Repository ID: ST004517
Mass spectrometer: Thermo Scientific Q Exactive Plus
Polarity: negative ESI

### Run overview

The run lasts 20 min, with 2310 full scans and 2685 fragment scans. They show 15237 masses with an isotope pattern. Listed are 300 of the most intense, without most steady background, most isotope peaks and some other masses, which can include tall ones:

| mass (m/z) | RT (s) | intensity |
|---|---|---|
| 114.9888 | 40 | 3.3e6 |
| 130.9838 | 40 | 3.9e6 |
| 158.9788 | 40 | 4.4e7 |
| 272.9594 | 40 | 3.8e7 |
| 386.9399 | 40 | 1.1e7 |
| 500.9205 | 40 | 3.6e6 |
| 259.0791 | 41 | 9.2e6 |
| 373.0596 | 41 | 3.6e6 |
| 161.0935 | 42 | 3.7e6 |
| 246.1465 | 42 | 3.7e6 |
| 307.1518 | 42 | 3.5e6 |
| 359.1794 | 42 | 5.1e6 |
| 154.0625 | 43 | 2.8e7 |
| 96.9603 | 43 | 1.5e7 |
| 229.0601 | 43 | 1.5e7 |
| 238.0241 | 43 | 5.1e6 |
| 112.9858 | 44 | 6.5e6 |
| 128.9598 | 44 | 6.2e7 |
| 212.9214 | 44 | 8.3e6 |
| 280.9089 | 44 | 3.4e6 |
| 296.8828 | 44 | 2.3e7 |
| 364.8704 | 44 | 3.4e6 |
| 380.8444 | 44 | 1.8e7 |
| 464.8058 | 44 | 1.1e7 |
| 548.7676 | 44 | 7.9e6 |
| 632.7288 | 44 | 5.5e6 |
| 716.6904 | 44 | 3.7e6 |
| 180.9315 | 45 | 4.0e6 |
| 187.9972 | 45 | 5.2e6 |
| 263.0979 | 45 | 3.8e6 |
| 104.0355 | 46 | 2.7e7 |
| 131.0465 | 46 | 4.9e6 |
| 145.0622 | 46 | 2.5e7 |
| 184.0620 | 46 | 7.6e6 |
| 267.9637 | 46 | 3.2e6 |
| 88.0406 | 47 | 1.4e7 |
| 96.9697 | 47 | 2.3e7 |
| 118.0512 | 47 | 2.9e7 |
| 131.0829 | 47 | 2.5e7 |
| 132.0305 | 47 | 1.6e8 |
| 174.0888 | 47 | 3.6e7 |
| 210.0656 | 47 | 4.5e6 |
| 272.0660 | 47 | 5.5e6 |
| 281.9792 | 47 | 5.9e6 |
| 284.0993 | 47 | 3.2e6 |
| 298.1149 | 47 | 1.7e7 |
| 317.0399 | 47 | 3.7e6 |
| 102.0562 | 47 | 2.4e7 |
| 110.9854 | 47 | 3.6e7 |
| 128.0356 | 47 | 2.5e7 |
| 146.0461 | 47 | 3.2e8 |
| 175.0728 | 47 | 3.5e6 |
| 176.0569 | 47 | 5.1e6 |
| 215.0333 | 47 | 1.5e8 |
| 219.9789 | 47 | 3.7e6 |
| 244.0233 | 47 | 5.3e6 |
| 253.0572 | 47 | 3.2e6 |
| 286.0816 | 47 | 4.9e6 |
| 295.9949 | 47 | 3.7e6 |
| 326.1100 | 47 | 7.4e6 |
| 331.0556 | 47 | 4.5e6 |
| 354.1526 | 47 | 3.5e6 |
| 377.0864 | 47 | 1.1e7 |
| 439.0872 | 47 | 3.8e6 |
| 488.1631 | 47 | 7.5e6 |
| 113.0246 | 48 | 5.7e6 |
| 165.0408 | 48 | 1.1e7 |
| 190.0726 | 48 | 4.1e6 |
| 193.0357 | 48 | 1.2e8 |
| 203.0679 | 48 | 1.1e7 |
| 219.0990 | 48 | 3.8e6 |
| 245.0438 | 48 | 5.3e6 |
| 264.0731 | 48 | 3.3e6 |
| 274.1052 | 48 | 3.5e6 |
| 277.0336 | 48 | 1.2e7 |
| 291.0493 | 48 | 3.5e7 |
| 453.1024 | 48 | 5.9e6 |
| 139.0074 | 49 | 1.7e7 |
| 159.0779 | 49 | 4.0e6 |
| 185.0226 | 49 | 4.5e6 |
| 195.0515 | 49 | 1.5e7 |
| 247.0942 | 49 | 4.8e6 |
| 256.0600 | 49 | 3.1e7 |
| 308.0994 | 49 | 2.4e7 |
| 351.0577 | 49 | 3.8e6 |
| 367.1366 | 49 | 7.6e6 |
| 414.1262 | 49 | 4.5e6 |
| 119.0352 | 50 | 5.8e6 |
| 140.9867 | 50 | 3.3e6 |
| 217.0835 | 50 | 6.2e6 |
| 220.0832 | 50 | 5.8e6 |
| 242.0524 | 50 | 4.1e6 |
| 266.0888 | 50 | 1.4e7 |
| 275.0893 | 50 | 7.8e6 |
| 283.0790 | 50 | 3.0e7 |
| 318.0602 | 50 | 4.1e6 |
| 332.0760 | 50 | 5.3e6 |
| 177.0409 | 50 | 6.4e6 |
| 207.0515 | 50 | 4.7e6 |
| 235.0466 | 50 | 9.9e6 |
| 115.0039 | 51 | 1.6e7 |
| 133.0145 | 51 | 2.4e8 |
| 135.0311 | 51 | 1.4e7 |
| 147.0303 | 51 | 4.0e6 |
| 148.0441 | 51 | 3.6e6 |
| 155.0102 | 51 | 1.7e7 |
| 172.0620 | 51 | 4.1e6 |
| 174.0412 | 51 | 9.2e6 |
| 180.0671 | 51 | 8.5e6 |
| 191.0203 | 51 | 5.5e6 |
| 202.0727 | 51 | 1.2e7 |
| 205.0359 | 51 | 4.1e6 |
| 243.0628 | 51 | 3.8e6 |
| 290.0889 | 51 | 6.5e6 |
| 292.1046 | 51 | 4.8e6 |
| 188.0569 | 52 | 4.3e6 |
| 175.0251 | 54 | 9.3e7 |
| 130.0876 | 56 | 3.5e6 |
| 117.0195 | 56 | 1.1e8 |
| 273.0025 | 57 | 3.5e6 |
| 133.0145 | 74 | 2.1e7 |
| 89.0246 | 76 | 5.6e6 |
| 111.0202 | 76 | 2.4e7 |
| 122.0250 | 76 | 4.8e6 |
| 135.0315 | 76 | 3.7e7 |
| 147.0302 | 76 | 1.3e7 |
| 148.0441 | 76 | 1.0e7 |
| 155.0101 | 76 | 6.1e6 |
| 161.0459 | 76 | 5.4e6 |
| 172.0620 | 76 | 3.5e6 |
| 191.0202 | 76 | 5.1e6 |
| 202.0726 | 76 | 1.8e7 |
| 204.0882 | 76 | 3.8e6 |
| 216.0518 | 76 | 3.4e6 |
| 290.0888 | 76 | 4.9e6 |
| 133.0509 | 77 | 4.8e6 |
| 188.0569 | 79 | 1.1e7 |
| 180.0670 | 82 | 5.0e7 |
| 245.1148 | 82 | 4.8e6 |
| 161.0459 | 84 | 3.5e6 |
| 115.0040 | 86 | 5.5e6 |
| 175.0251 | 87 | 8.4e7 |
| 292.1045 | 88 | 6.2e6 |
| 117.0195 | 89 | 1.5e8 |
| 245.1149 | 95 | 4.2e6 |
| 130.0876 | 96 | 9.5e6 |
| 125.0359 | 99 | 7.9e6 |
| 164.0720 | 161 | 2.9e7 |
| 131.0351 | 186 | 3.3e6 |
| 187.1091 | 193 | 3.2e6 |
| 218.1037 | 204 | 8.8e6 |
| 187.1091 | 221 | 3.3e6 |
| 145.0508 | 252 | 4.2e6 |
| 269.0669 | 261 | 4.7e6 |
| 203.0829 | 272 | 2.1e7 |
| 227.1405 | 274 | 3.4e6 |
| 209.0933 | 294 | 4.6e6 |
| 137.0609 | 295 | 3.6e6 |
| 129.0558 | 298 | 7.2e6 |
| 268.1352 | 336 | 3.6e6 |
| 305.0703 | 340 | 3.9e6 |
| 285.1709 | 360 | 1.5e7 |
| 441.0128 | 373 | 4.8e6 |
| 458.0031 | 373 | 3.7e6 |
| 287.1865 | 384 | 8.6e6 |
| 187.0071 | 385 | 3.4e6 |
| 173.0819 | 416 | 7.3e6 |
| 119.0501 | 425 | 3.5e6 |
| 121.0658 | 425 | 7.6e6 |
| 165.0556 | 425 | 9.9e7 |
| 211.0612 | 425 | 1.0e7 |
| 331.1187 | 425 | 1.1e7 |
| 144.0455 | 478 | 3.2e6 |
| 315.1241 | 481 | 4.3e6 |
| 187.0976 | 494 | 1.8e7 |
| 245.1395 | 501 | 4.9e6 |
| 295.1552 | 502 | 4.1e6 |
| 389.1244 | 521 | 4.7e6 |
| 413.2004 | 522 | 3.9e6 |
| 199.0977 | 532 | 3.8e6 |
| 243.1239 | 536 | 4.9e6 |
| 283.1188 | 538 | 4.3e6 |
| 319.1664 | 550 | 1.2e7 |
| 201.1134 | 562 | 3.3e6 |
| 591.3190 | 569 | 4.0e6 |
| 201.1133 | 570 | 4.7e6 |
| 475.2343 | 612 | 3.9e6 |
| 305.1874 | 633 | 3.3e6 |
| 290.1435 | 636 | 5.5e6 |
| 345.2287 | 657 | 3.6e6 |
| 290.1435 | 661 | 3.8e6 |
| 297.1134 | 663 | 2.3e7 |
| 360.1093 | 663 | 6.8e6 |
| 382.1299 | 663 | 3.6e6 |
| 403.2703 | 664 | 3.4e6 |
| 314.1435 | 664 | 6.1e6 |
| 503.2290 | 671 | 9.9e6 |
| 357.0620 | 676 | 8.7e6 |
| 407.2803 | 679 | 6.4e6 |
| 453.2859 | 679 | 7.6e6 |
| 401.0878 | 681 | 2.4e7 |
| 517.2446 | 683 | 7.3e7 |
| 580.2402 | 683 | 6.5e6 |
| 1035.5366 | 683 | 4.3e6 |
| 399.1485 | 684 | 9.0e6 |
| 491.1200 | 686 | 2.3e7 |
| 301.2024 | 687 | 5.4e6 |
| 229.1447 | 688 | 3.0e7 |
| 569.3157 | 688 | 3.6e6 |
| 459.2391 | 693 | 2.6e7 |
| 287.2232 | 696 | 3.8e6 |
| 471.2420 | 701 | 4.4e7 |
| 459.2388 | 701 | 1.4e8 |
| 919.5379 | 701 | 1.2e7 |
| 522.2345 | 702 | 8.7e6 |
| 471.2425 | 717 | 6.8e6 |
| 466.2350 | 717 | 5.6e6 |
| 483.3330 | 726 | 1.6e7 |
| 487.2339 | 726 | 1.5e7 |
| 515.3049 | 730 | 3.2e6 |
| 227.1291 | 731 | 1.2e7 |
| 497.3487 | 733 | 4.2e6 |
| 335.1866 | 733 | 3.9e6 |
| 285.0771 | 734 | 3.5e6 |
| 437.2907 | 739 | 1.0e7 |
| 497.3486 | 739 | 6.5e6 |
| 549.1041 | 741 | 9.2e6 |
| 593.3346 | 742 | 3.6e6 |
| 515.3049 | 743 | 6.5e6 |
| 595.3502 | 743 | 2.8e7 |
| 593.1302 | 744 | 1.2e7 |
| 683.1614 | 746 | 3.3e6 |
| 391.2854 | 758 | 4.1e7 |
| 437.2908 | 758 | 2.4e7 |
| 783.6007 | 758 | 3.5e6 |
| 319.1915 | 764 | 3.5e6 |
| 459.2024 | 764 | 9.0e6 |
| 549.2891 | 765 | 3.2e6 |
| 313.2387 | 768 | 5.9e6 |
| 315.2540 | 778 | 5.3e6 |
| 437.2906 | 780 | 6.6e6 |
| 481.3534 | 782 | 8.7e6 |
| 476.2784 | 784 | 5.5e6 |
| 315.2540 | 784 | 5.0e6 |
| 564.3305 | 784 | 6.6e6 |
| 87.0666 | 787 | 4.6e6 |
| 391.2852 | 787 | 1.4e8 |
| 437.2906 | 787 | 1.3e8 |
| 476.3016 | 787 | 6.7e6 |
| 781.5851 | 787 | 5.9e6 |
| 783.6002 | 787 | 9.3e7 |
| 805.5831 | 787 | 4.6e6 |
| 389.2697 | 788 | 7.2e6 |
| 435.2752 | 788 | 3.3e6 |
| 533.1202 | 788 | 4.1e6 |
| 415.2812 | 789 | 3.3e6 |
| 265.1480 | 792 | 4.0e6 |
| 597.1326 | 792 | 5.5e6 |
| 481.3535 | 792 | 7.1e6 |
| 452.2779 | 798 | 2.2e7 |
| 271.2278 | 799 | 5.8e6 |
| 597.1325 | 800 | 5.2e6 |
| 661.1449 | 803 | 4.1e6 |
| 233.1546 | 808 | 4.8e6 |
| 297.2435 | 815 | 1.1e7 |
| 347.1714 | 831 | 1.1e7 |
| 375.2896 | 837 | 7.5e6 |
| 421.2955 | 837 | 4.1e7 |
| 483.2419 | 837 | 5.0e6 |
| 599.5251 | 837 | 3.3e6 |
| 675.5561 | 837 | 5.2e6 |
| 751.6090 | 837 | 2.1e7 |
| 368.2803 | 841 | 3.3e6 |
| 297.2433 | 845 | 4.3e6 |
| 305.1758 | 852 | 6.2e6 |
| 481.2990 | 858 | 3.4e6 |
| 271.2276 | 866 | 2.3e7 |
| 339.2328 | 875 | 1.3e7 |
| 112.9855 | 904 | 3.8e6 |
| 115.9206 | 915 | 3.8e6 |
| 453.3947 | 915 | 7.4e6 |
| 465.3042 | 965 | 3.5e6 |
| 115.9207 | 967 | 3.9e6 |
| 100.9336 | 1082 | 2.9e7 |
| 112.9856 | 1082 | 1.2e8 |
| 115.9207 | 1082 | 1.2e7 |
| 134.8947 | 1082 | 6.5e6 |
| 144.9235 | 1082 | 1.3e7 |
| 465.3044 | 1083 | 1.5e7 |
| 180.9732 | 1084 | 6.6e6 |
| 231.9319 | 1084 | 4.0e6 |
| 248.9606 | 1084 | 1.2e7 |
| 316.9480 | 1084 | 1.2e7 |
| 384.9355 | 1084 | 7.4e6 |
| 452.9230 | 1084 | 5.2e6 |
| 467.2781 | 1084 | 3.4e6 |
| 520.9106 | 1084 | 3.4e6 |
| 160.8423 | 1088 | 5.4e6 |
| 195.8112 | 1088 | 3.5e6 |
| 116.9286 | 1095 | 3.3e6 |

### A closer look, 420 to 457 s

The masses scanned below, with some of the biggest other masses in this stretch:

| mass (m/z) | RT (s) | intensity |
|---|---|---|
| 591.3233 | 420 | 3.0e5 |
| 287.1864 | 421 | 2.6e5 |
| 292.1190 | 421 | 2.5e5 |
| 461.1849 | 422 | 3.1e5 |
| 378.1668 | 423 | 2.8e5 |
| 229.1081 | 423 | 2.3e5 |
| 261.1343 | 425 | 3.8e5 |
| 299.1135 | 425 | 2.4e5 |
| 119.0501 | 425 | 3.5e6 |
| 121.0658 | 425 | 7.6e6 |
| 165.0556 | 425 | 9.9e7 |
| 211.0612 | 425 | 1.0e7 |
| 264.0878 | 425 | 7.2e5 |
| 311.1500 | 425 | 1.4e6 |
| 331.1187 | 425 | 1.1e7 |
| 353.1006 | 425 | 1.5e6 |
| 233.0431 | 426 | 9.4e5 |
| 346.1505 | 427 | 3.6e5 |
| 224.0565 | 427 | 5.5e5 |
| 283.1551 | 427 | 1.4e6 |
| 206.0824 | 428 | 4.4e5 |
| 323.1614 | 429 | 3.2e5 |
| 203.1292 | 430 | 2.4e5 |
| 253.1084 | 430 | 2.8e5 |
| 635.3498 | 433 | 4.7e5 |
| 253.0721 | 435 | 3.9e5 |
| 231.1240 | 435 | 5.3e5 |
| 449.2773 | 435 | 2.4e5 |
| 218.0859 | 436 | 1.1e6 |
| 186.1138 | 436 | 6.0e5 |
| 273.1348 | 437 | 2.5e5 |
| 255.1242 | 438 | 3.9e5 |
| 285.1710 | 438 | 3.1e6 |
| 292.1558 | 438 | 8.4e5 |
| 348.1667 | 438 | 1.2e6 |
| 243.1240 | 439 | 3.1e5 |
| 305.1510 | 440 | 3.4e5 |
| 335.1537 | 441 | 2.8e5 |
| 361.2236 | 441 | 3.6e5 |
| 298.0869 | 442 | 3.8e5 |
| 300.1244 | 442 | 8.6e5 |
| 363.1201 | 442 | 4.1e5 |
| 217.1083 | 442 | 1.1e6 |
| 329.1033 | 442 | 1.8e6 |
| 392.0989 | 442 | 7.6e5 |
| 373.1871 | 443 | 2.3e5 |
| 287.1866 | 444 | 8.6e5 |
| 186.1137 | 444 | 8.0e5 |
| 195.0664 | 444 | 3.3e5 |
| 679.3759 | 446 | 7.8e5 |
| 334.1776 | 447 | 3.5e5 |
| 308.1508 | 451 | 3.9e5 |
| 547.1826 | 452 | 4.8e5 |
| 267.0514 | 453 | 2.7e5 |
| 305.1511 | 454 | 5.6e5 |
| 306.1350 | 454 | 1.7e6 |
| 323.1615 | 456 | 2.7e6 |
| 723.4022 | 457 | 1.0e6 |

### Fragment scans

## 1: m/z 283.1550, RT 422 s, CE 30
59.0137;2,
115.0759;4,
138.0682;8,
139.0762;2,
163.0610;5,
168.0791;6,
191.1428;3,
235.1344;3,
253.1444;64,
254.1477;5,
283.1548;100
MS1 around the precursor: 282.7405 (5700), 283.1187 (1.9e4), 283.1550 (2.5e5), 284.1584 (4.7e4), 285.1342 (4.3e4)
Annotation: Ion C15H23O5-, likely [M-H]- of C15H24O5; structure open. Estimated probability 0.98.
Annotated peaks:
m/z 115.0759 C6H11O2-
m/z 138.0682 C8H10O2-•
m/z 163.0610 C6H11O5-
m/z 235.1344 C14H19O3- (loss of CH4O2)
m/z 253.1444 C14H21O4- (loss of CH2O)
m/z 283.1548 C15H23O5- (precursor)

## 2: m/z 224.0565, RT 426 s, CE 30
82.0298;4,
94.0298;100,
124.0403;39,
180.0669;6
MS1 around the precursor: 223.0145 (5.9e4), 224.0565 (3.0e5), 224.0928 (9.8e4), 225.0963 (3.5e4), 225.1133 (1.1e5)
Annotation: Ion C10H10NO5-, likely [M-H]- of C10H11NO5; structure open. Estimated probability 0.93.
Annotated peaks:
m/z 94.0298 C5H4NO-
m/z 124.0403 C6H6NO2-
m/z 180.0669 C9H10NO3- (loss of CO2)
Structure candidates for C10H11NO5 [M-H]-, most likely first:
2-(2-formylpyrrol-1-yl)pentanedioic acid, O=Cc1cccn1C(CCC(=O)O)C(=O)O, p=13%
O=Cc1ccc(C(=O)O)n1CCCC(=O)O (in silico), p=12%
none of these, p=75%

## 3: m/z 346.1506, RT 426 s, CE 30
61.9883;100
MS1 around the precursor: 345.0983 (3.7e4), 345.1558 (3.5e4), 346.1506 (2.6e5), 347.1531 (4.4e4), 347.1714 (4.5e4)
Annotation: Appears at about the same time as scan 1, and together they fit one molecule, C15H24O5, as [M-H]- there and [M+NO3]- here. The ion is then C15H24NO8-.

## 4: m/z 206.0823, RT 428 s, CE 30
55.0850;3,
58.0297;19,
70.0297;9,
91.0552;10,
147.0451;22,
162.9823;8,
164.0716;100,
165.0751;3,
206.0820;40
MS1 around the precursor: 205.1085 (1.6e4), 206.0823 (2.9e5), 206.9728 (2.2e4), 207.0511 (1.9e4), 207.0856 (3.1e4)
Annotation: [M-H]- of N-acetylphenylalanine (C11H13NO3); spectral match. CC(=O)NC(Cc1ccccc1)C(=O)O. Class: Carboxylic acids and derivatives.
Annotated peaks:
m/z 58.0297 C2H4NO-
m/z 70.0297 C3H4NO-
m/z 91.0552 C7H7- from *Cc1ccccc1
m/z 147.0451 C9H7O2- from *C(Cc1ccccc1)C(=O)O
m/z 164.0716 C9H10NO2- (loss of C2H2O)
m/z 206.0820 C11H12NO3- (precursor)

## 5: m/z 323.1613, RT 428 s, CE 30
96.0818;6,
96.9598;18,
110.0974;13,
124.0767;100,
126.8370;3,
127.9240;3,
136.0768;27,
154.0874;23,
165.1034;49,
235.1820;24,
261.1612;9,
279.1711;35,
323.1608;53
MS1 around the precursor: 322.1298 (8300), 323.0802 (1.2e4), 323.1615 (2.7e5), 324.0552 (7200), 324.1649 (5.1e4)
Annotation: Ion C16H23N2O5-, likely [M-H]- of C16H24N2O5; structure open. Estimated probability 0.85.
Annotated peaks:
m/z 96.0818 C6H10N-
m/z 110.0974 C7H12N-
m/z 124.0767 C7H10NO-
m/z 136.0768 C8H10NO-
m/z 154.0874 C8H12NO2-
m/z 165.1034 C9H13N2O-
m/z 235.1820 C14H23N2O- (loss of C2O4)
m/z 261.1612 C15H21N2O2- (loss of CH2O3)
m/z 279.1711 C15H23N2O3- (loss of CO2)
m/z 323.1608 C16H23N2O5- (precursor)

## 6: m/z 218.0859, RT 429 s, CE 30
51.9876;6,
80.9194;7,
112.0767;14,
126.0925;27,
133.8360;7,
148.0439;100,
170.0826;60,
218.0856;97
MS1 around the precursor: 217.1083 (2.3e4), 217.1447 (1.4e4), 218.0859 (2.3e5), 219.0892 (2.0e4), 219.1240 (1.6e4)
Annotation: [M-H]- of C9H17NO3S; best candidate, uncertain: Met-C4:0, CCCC(=O)NC(CCSC)C(=O)O. Estimated probability 0.68. Class: Carboxylic acids and derivatives.
Annotated peaks:
m/z 112.0767 C6H10NO-
m/z 126.0925 C7H12NO- (loss of C2H4O2S)
m/z 148.0439 C5H10NO2S- (loss of C4H6O)
m/z 170.0826 C8H12NO3- (loss of CH4S)
m/z 218.0856 C9H16NO3S- (precursor)
Structure candidates for C9H17NO3S [M-H]-, most likely first:
Met-C4:0, CCCC(=O)NC(CCSC)C(=O)O, p=68%
none of these, p=32%

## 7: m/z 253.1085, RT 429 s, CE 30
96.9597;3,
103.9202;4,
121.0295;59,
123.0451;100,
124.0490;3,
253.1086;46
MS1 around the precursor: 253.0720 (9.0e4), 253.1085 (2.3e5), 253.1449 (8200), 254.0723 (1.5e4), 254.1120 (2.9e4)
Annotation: Ion C13H17O5-, likely [M-H]- of C13H18O5; structure open. Estimated probability 0.72.
Annotated peaks:
m/z 121.0295 C7H5O2-
m/z 123.0451 C7H7O2-
m/z 253.1086 C13H17O5- (precursor)

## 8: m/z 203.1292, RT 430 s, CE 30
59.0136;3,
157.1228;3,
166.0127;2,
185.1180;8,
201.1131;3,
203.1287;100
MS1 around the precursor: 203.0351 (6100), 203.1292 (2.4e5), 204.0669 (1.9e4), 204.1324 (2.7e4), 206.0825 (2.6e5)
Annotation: Ion formula C10H19O4-; adduct and structure open. Estimated probability 1.00.
Annotated peaks:
m/z 59.0136 C2H3O2-
m/z 157.1228 C9H17O2- (loss of CH2O2)
m/z 185.1180 C10H17O3- (loss of H2O)
m/z 203.1287 C10H19O4- (precursor)

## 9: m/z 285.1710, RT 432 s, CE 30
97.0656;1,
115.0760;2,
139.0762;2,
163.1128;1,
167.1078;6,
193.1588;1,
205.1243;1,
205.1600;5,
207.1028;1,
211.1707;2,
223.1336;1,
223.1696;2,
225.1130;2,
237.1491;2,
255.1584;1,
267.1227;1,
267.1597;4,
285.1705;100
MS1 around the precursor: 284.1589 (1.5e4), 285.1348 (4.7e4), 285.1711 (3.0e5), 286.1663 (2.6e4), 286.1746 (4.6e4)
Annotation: Ion C15H25O5-, likely [M-H]- of C15H26O5; structure open. Estimated probability 0.97.
Annotated peaks:
m/z 97.0656 C6H9O-
m/z 115.0760 C6H11O2-
m/z 139.0762 C8H11O2-
m/z 163.1128 C11H15O-
m/z 167.1078 C10H15O2-
m/z 193.1588 C13H21O- (loss of C2H4O4)
m/z 205.1243 C13H17O2-
m/z 205.1600 C14H21O- (loss of CH4O4)
m/z 207.1028 C12H15O3-
m/z 211.1707 C13H23O2- (loss of C2H2O3)
m/z 223.1336 C13H19O3- (loss of C2H6O2)
m/z 223.1696 C14H23O2- (loss of CH2O3)
m/z 225.1130 C12H17O4- (loss of C3H8O)
m/z 237.1491 C14H21O3- (loss of CH4O2)
m/z 267.1597 C15H23O4- (loss of H2O)
m/z 285.1705 C15H25O5- (precursor)
Structure candidates for C15H26O5 [M-H]-, most likely first:
CC(C)C1CCC(C(=O)O)C12CC(O)C(C)(O)C(O)C2, p=17%
none of these, p=83%

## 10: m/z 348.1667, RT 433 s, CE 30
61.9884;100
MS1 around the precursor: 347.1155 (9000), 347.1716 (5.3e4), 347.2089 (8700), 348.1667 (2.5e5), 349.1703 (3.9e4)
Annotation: Comes out with scan 9, and together they fit one molecule, C15H26O5, as [M-H]- there and [M+NO3]- here. So this ion is probably C15H26NO8-.

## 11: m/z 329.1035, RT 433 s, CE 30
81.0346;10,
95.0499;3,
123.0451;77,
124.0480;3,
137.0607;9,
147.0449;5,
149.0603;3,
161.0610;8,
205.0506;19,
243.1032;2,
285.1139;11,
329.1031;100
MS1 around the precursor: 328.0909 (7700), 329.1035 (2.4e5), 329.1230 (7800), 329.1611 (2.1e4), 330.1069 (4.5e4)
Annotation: Ion formula C18H17O6-; adduct and structure open. Estimated probability 1.00.
Annotated peaks:
m/z 81.0346 C5H5O-
m/z 123.0451 C7H7O2-
m/z 137.0607 C8H9O2-
m/z 147.0449 C9H7O2-
m/z 161.0610 C10H9O2-
m/z 205.0506 C11H9O4-
m/z 285.1139 C17H17O4- (loss of CO2)
m/z 329.1031 C18H17O6- (precursor)

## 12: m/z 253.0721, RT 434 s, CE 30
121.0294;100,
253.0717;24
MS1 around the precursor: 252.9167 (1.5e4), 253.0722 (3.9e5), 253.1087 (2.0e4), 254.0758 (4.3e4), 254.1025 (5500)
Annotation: Tentative composition C12H13O6-. Estimated probability 0.67.
Annotated peaks:
m/z 121.0294 C7H5O2-
m/z 253.0717 C12H13O6- (precursor)
Structure candidates for C12H14O6 [M-H]-, most likely first:
4-[2-(2-hydroxyethoxy)ethoxycarbonyl]benzoic acid, O=C(O)c1ccc(C(=O)OCCOCCO)cc1, p=18%
4-(2,4-dihydroxybutoxycarbonyl)benzoic acid, O=C(O)c1ccc(C(=O)OCC(O)CCO)cc1, p=3%
none of these, p=79%

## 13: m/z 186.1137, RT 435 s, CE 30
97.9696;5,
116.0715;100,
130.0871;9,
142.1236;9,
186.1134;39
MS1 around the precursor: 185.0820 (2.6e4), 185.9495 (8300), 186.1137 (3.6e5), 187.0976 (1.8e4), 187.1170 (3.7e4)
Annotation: Ion C9H16NO3-, likely [M-H]- of C9H17NO3; structure open. Estimated probability 1.00. Class: Carboxylic acids and derivatives.
Annotated peaks:
m/z 116.0715 C5H10NO2- (loss of C4H6O)
m/z 130.0871 C6H12NO2- (loss of C3H4O)
m/z 142.1236 C8H16NO- (loss of CO2)
m/z 186.1134 C9H16NO3- (precursor)

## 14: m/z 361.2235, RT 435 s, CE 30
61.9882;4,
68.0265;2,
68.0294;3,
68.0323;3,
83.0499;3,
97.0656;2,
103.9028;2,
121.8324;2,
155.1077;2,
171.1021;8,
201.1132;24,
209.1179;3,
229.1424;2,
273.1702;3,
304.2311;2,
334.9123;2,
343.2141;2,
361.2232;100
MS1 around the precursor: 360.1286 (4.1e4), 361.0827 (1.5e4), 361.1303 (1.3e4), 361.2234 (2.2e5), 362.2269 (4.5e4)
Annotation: Tentative composition C18H33O7-. Estimated probability 0.81.
Annotated peaks:
m/z 83.0499 C5H7O-
m/z 97.0656 C6H9O-
m/z 155.1077 C9H15O2-
m/z 171.1021 C9H15O3-
m/z 201.1132 C10H17O4-
m/z 273.1702 C14H25O5- (loss of C4H8O2)
m/z 343.2141 C18H31O6- (loss of H2O)
m/z 361.2232 C18H33O7- (precursor)

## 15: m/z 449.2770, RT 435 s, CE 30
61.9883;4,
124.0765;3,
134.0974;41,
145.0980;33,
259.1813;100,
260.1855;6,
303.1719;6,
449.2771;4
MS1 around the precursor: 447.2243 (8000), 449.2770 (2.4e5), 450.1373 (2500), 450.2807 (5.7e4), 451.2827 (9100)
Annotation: Formula candidates: C23H37N4O5-, score 0.60. If right, neutral C23H38N4O5, [M-H]-. If C23H37N4O5-: peaks explained: 303.1719 C17H23N2O3-, 259.1813 C16H23N2O-, 145.0980 C6H13N2O2-, 134.0974 C9H12N-.

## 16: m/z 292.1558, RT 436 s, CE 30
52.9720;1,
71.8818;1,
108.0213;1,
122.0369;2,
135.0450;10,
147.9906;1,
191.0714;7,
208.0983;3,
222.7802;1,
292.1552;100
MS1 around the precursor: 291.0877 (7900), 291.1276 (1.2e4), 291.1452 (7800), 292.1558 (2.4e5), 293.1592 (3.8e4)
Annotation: Ion C16H22NO4-, likely [M-H]- of C16H23NO4; structure open. Estimated probability 0.97.
Annotated peaks:
m/z 122.0369 C7H6O2-•
m/z 135.0450 C8H7O2-
m/z 191.0714 C11H11O3-
m/z 208.0983 C11H14NO3- (loss of C5H8O)
m/z 292.1552 C16H22NO4- (precursor)
Structure candidates for C16H23NO4 [M-H]-, most likely first:
O=C(CCCCc1ccc(O)c(O)c1)N1CCC(O)CC1, p=51%
none of these, p=49%

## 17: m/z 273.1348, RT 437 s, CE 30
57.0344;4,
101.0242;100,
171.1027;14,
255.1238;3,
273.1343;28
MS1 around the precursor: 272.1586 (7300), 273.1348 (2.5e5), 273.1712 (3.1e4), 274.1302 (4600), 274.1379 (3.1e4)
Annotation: Ion formula C13H21O6-; adduct and structure open. Estimated probability 1.00.
Annotated peaks:
m/z 57.0344 C3H5O-
m/z 101.0242 C4H5O3-
m/z 171.1027 C9H15O3-
m/z 273.1343 C13H21O6- (precursor)

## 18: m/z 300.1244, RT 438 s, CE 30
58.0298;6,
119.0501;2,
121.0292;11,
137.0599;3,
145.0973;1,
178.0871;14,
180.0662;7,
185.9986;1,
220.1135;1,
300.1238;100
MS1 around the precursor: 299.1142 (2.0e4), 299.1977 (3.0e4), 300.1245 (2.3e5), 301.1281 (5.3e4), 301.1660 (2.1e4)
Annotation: Ion formula C17H18NO4-; adduct and structure open. Estimated probability 1.00. Class: Phenols.
Annotated peaks:
m/z 58.0298 C2H4NO-
m/z 119.0501 C8H7O-
m/z 121.0292 C7H5O2-
m/z 137.0599 C8H9O2-
m/z 178.0871 C10H12NO2-
m/z 180.0662 C9H10NO3-
m/z 220.1135 C16H14N- (loss of CH4O4)
m/z 300.1238 C17H18NO4- (precursor)

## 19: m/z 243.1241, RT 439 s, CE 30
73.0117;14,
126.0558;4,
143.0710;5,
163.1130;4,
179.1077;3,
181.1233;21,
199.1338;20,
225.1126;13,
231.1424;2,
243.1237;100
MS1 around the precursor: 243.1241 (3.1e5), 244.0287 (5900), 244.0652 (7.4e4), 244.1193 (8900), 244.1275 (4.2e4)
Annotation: Ion C12H19O5-, likely [M-H]- of C12H20O5; structure open. Estimated probability 0.99.
Annotated peaks:
m/z 143.0710 C7H11O3-
m/z 163.1130 C11H15O- (loss of CH4O4)
m/z 179.1077 C11H15O2- (loss of CH2O2 + H2O)
m/z 181.1233 C11H17O2- (loss of CH2O3)
m/z 199.1338 C11H19O3- (loss of CO2)
m/z 225.1126 C12H17O4- (loss of H2O)
m/z 243.1237 C12H19O5- (precursor)
Structure candidates for C12H20O5 [M-H]-, most likely first:
6-[5-(carboxymethyl)oxolan-2-yl]hexanoic acid, O=C(O)CCCCCC1CCC(CC(=O)O)O1, p=43%
none of these, p=57%

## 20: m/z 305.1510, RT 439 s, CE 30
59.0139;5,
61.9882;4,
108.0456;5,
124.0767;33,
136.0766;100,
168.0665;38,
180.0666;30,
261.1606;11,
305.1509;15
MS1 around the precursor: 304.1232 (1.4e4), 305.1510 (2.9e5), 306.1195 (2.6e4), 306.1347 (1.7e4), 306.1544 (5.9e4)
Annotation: Ion formula C16H21N2O4-; adduct and structure open. Estimated probability 0.91.
Annotated peaks:
m/z 59.0139 C2H3O2-
m/z 108.0456 C6H6NO-
m/z 124.0767 C7H10NO-
m/z 136.0766 C8H10NO-
m/z 168.0665 C8H10NO3-
m/z 180.0666 C9H10NO3-
m/z 261.1606 C15H21N2O2- (loss of CO2)
m/z 305.1509 C16H21N2O4- (precursor)

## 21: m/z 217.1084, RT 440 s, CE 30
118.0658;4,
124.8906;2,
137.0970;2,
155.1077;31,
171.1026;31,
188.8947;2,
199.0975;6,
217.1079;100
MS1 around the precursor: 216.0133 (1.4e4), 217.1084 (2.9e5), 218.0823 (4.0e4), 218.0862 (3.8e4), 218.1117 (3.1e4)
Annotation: Ion formula C10H17O5-; adduct and structure open. Estimated probability 1.00.
Annotated peaks:
m/z 137.0970 C9H13O- (loss of CH4O4)
m/z 155.1077 C9H15O2- (loss of CH2O3)
m/z 171.1026 C9H15O3- (loss of CH2O2)
m/z 199.0975 C10H15O4- (loss of H2O)
m/z 217.1079 C10H17O5- (precursor)

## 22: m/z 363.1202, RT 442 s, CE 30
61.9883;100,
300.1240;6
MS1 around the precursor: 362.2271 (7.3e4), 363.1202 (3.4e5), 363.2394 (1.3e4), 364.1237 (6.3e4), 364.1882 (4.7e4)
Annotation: Tentative composition C17H19N2O7-. Estimated probability 0.52.

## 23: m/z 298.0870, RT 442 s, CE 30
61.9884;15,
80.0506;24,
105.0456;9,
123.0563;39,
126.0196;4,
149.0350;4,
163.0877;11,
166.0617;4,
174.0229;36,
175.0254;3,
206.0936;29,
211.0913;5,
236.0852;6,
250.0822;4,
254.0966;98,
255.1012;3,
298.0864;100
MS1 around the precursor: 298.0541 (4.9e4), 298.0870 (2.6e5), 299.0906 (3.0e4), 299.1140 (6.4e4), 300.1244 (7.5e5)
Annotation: Ion formula C12H16N3O4S-; adduct and structure open. Estimated probability 1.00. Class: Carboxylic acids and derivatives.
Annotated peaks:
m/z 80.0506 C5H6N-
m/z 105.0456 C6H5N2-
m/z 123.0563 C6H7N2O-
m/z 126.0196 C5H4NO3-
m/z 149.0350 C7H5N2O2-
m/z 163.0877 C9H11N2O-
m/z 174.0229 C6H8NO3S-
m/z 206.0936 C10H12N3O2- (loss of C2H4O2S)
m/z 211.0913 C10H15N2OS- (loss of C2HNO3)
m/z 236.0852 C11H14N3OS- (loss of CH2O3)
m/z 250.0822 C11H12N3O4- (loss of CH4S)
m/z 254.0966 C11H16N3O2S- (loss of CO2)
m/z 298.0864 C12H16N3O4S- (precursor)

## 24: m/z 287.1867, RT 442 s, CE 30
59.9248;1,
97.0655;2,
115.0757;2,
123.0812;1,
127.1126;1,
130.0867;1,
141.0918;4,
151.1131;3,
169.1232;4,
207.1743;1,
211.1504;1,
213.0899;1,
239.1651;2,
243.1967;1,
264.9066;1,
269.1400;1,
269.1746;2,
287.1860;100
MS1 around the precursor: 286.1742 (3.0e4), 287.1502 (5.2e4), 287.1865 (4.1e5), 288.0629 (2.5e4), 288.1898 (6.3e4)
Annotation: Ion C15H27O5-, likely [M-H]- of C15H28O5; structure open. Estimated probability 0.85.
Annotated peaks:
m/z 97.0655 C6H9O-
m/z 115.0757 C6H11O2-
m/z 123.0812 C8H11O-
m/z 127.1126 C8H15O-
m/z 141.0918 C8H13O2-
m/z 151.1131 C10H15O-
m/z 169.1232 C10H17O2-
m/z 239.1651 C14H23O3- (loss of CH4O2)
m/z 243.1967 C14H27O3- (loss of CO2)
m/z 269.1746 C15H25O4- (loss of H2O)
m/z 287.1860 C15H27O5- (precursor)
Structure candidates for C15H28O5 [M-H]-, most likely first:
CC(=CC(=O)O)CCC(O)C(C)(O)CCCC(C)(C)O (in silico), p=8%
CC(CCC1(O)C(C)(O)CCC(O)C1(C)C)CC(=O)O (in silico), p=8%
none of these, p=84%

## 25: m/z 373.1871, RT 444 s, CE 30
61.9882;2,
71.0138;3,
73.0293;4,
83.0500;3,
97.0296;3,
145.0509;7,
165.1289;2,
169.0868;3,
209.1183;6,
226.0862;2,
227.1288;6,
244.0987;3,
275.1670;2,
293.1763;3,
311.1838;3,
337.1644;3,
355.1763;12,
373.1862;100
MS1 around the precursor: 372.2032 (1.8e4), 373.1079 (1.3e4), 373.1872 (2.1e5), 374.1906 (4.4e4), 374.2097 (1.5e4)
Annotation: Tentative composition C18H29O8-. Estimated probability 0.73.
Annotated peaks:
m/z 71.0138 C3H3O2-
m/z 73.0293 C3H5O2-
m/z 83.0500 C5H7O-
m/z 97.0296 C5H5O2-
m/z 145.0509 C6H9O4-
m/z 165.1289 C11H17O-
m/z 169.0868 C9H13O3-
m/z 209.1183 C12H17O3-
m/z 227.1288 C12H19O4-
m/z 293.1763 C17H25O4- (loss of CH4O4)
m/z 337.1644 C18H25O6- (loss of 2 H2O)
m/z 355.1763 C18H27O7- (loss of H2O)
m/z 373.1862 C18H29O8- (precursor)

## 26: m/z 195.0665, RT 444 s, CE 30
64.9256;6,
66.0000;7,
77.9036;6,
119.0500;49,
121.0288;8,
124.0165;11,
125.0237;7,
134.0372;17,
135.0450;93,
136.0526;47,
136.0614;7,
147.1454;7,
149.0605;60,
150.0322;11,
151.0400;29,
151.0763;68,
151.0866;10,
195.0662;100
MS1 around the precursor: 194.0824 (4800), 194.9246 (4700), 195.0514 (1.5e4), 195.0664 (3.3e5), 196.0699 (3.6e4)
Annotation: Level 3: C10H12O4 | [M-H]- | 4Hydroxy3MEthoxyPhenylPropionic acid or isomer | COc1cc(CCC(=O)O)ccc1O. Belongs to Phenylpropanoic acids.
Annotated peaks:
m/z 119.0500 C8H7O- (loss of C2H4O3)
m/z 121.0288 C7H5O2- (loss of C3H6O2)
m/z 124.0165 C6H4O3-•
m/z 125.0237 C6H5O3- (loss of C4H6O)
m/z 134.0372 C8H6O2-•
m/z 135.0450 C8H7O2- (loss of C2H4O2)
m/z 136.0526 C8H8O2-•
m/z 149.0605 C9H9O2- (loss of CH2O2)
m/z 150.0322 C8H6O3-•
m/z 151.0400 C8H7O3- (loss of C2H4O)
m/z 151.0763 C9H11O2- (loss of CO2)
m/z 195.0662 C10H11O4- (precursor)

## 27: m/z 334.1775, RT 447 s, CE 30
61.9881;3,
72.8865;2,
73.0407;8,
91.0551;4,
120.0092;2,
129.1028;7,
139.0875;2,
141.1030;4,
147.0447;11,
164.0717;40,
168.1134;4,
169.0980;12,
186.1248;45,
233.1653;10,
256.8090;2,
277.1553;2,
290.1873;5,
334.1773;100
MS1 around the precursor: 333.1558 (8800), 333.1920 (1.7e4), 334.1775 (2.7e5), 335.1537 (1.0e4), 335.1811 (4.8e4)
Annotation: Ion formula C17H24N3O4-; adduct and structure open. Estimated probability 1.00.
Annotated peaks:
m/z 73.0407 C2H5N2O-
m/z 91.0551 C7H7-
m/z 129.1028 C6H13N2O-
m/z 139.0875 C7H11N2O-
m/z 141.1030 C7H13N2O-
m/z 147.0447 C9H7O2-
m/z 164.0717 C9H10NO2-
m/z 168.1134 C8H14N3O-
m/z 169.0980 C8H13N2O2-
m/z 186.1248 C8H16N3O2-
m/z 233.1653 C14H21N2O-
m/z 290.1873 C16H24N3O2- (loss of CO2)
m/z 334.1773 C17H24N3O4- (precursor)

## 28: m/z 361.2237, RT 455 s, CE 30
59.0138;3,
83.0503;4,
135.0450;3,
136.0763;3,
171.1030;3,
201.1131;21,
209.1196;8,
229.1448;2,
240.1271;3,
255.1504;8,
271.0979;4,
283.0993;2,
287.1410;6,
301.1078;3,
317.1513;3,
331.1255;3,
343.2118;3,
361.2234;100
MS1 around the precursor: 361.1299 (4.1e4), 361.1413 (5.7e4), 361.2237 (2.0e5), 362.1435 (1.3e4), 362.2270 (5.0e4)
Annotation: Tentative composition C18H33O7-.

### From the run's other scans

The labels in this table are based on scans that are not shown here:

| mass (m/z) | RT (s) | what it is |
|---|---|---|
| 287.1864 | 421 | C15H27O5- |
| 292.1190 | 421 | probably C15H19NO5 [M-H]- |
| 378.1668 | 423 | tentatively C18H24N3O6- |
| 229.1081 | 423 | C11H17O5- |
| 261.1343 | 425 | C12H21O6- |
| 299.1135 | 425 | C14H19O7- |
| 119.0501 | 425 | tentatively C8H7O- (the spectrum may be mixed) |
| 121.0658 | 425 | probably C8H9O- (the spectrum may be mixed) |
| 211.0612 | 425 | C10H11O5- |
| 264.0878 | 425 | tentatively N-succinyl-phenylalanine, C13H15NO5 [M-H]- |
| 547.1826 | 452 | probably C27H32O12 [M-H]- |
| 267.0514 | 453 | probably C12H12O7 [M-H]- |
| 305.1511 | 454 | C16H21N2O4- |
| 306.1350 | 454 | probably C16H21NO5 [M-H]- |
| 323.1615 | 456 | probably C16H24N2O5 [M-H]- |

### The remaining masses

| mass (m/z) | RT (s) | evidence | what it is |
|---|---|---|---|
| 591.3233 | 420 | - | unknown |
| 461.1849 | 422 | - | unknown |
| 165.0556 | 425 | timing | probably [M-H]- of the molecule that gives 211.0612 (C9H10O3) |
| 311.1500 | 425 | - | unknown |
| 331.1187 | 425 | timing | probably [2M-H]- of the molecule that gives 211.0612 (C9H10O3) |
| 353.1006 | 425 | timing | probably [2M+Na-2H]- of the molecule that gives 211.0612 (C9H10O3) |
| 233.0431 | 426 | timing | probably [M-H+HCOONa]- of the molecule that gives 211.0612 (C9H10O3) |
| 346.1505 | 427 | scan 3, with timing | probably [M+NO3]- of the molecule that gives 283.1551 (C15H24O5) |
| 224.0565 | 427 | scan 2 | probably C10H11NO5 [M-H]- |
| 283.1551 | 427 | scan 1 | probably C15H24O5 [M-H]- |
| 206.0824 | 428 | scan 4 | putatively N-acetylphenylalanine, C11H13NO3 [M-H]- |
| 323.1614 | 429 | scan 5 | probably C16H24N2O5 [M-H]- |
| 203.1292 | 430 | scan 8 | C10H19O4- |
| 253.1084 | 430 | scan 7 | probably C13H18O5 [M-H]- |
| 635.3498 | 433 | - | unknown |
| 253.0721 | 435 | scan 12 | tentatively C12H13O6- |
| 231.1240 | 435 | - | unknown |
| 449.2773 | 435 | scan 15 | unknown |
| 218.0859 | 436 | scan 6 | tentatively Met-C4:0, C9H17NO3S [M-H]- |
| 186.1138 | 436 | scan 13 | probably C9H17NO3 [M-H]- |
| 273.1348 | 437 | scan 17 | C13H21O6- |
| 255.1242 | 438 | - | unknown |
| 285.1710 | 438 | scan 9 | probably C15H26O5 [M-H]- |
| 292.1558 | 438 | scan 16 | probably C16H23NO4 [M-H]- |
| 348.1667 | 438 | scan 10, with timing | probably [M+NO3]- of the molecule that gives 285.1710 (C15H26O5) |
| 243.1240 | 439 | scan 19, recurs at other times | probably C12H20O5 [M-H]- (perhaps background, or a peak's tail) |
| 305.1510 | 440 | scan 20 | C16H21N2O4- |
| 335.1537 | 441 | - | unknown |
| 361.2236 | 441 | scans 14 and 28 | tentatively C18H33O7- |
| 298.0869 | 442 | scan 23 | C12H16N3O4S- |
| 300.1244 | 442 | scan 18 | C17H18NO4- |
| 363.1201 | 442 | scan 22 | tentatively C17H19N2O7- |
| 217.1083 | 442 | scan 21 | C10H17O5- |
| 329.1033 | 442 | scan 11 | C18H17O6- |
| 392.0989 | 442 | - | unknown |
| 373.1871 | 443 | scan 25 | tentatively C18H29O8- |
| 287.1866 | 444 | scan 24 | probably C15H28O5 [M-H]- |
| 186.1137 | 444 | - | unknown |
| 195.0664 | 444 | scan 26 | tentatively 4Hydroxy3MEthoxyPhenylPropionic acid or an isomer, C10H12O4 [M-H]- |
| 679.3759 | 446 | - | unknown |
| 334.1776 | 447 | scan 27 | C17H24N3O4- |
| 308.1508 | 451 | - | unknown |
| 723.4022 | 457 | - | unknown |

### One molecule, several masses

- At 425 s, 5 masses probably come from one molecule, C9H10O3: 211.0612 [M+HCOO]-, 165.0556 [M-H]-, 233.0431 [M-H+HCOONa]-, 331.1187 [2M-H]- and 353.1006 [2M+Na-2H]-.
- At 427 s, 2 masses probably come from one molecule, C15H24O5: 283.1551 [M-H]- and 346.1505 [M+NO3]-.
- At 438 s, 2 masses probably come from one molecule, C15H26O5: 285.1710 [M-H]- and 348.1667 [M+NO3]-.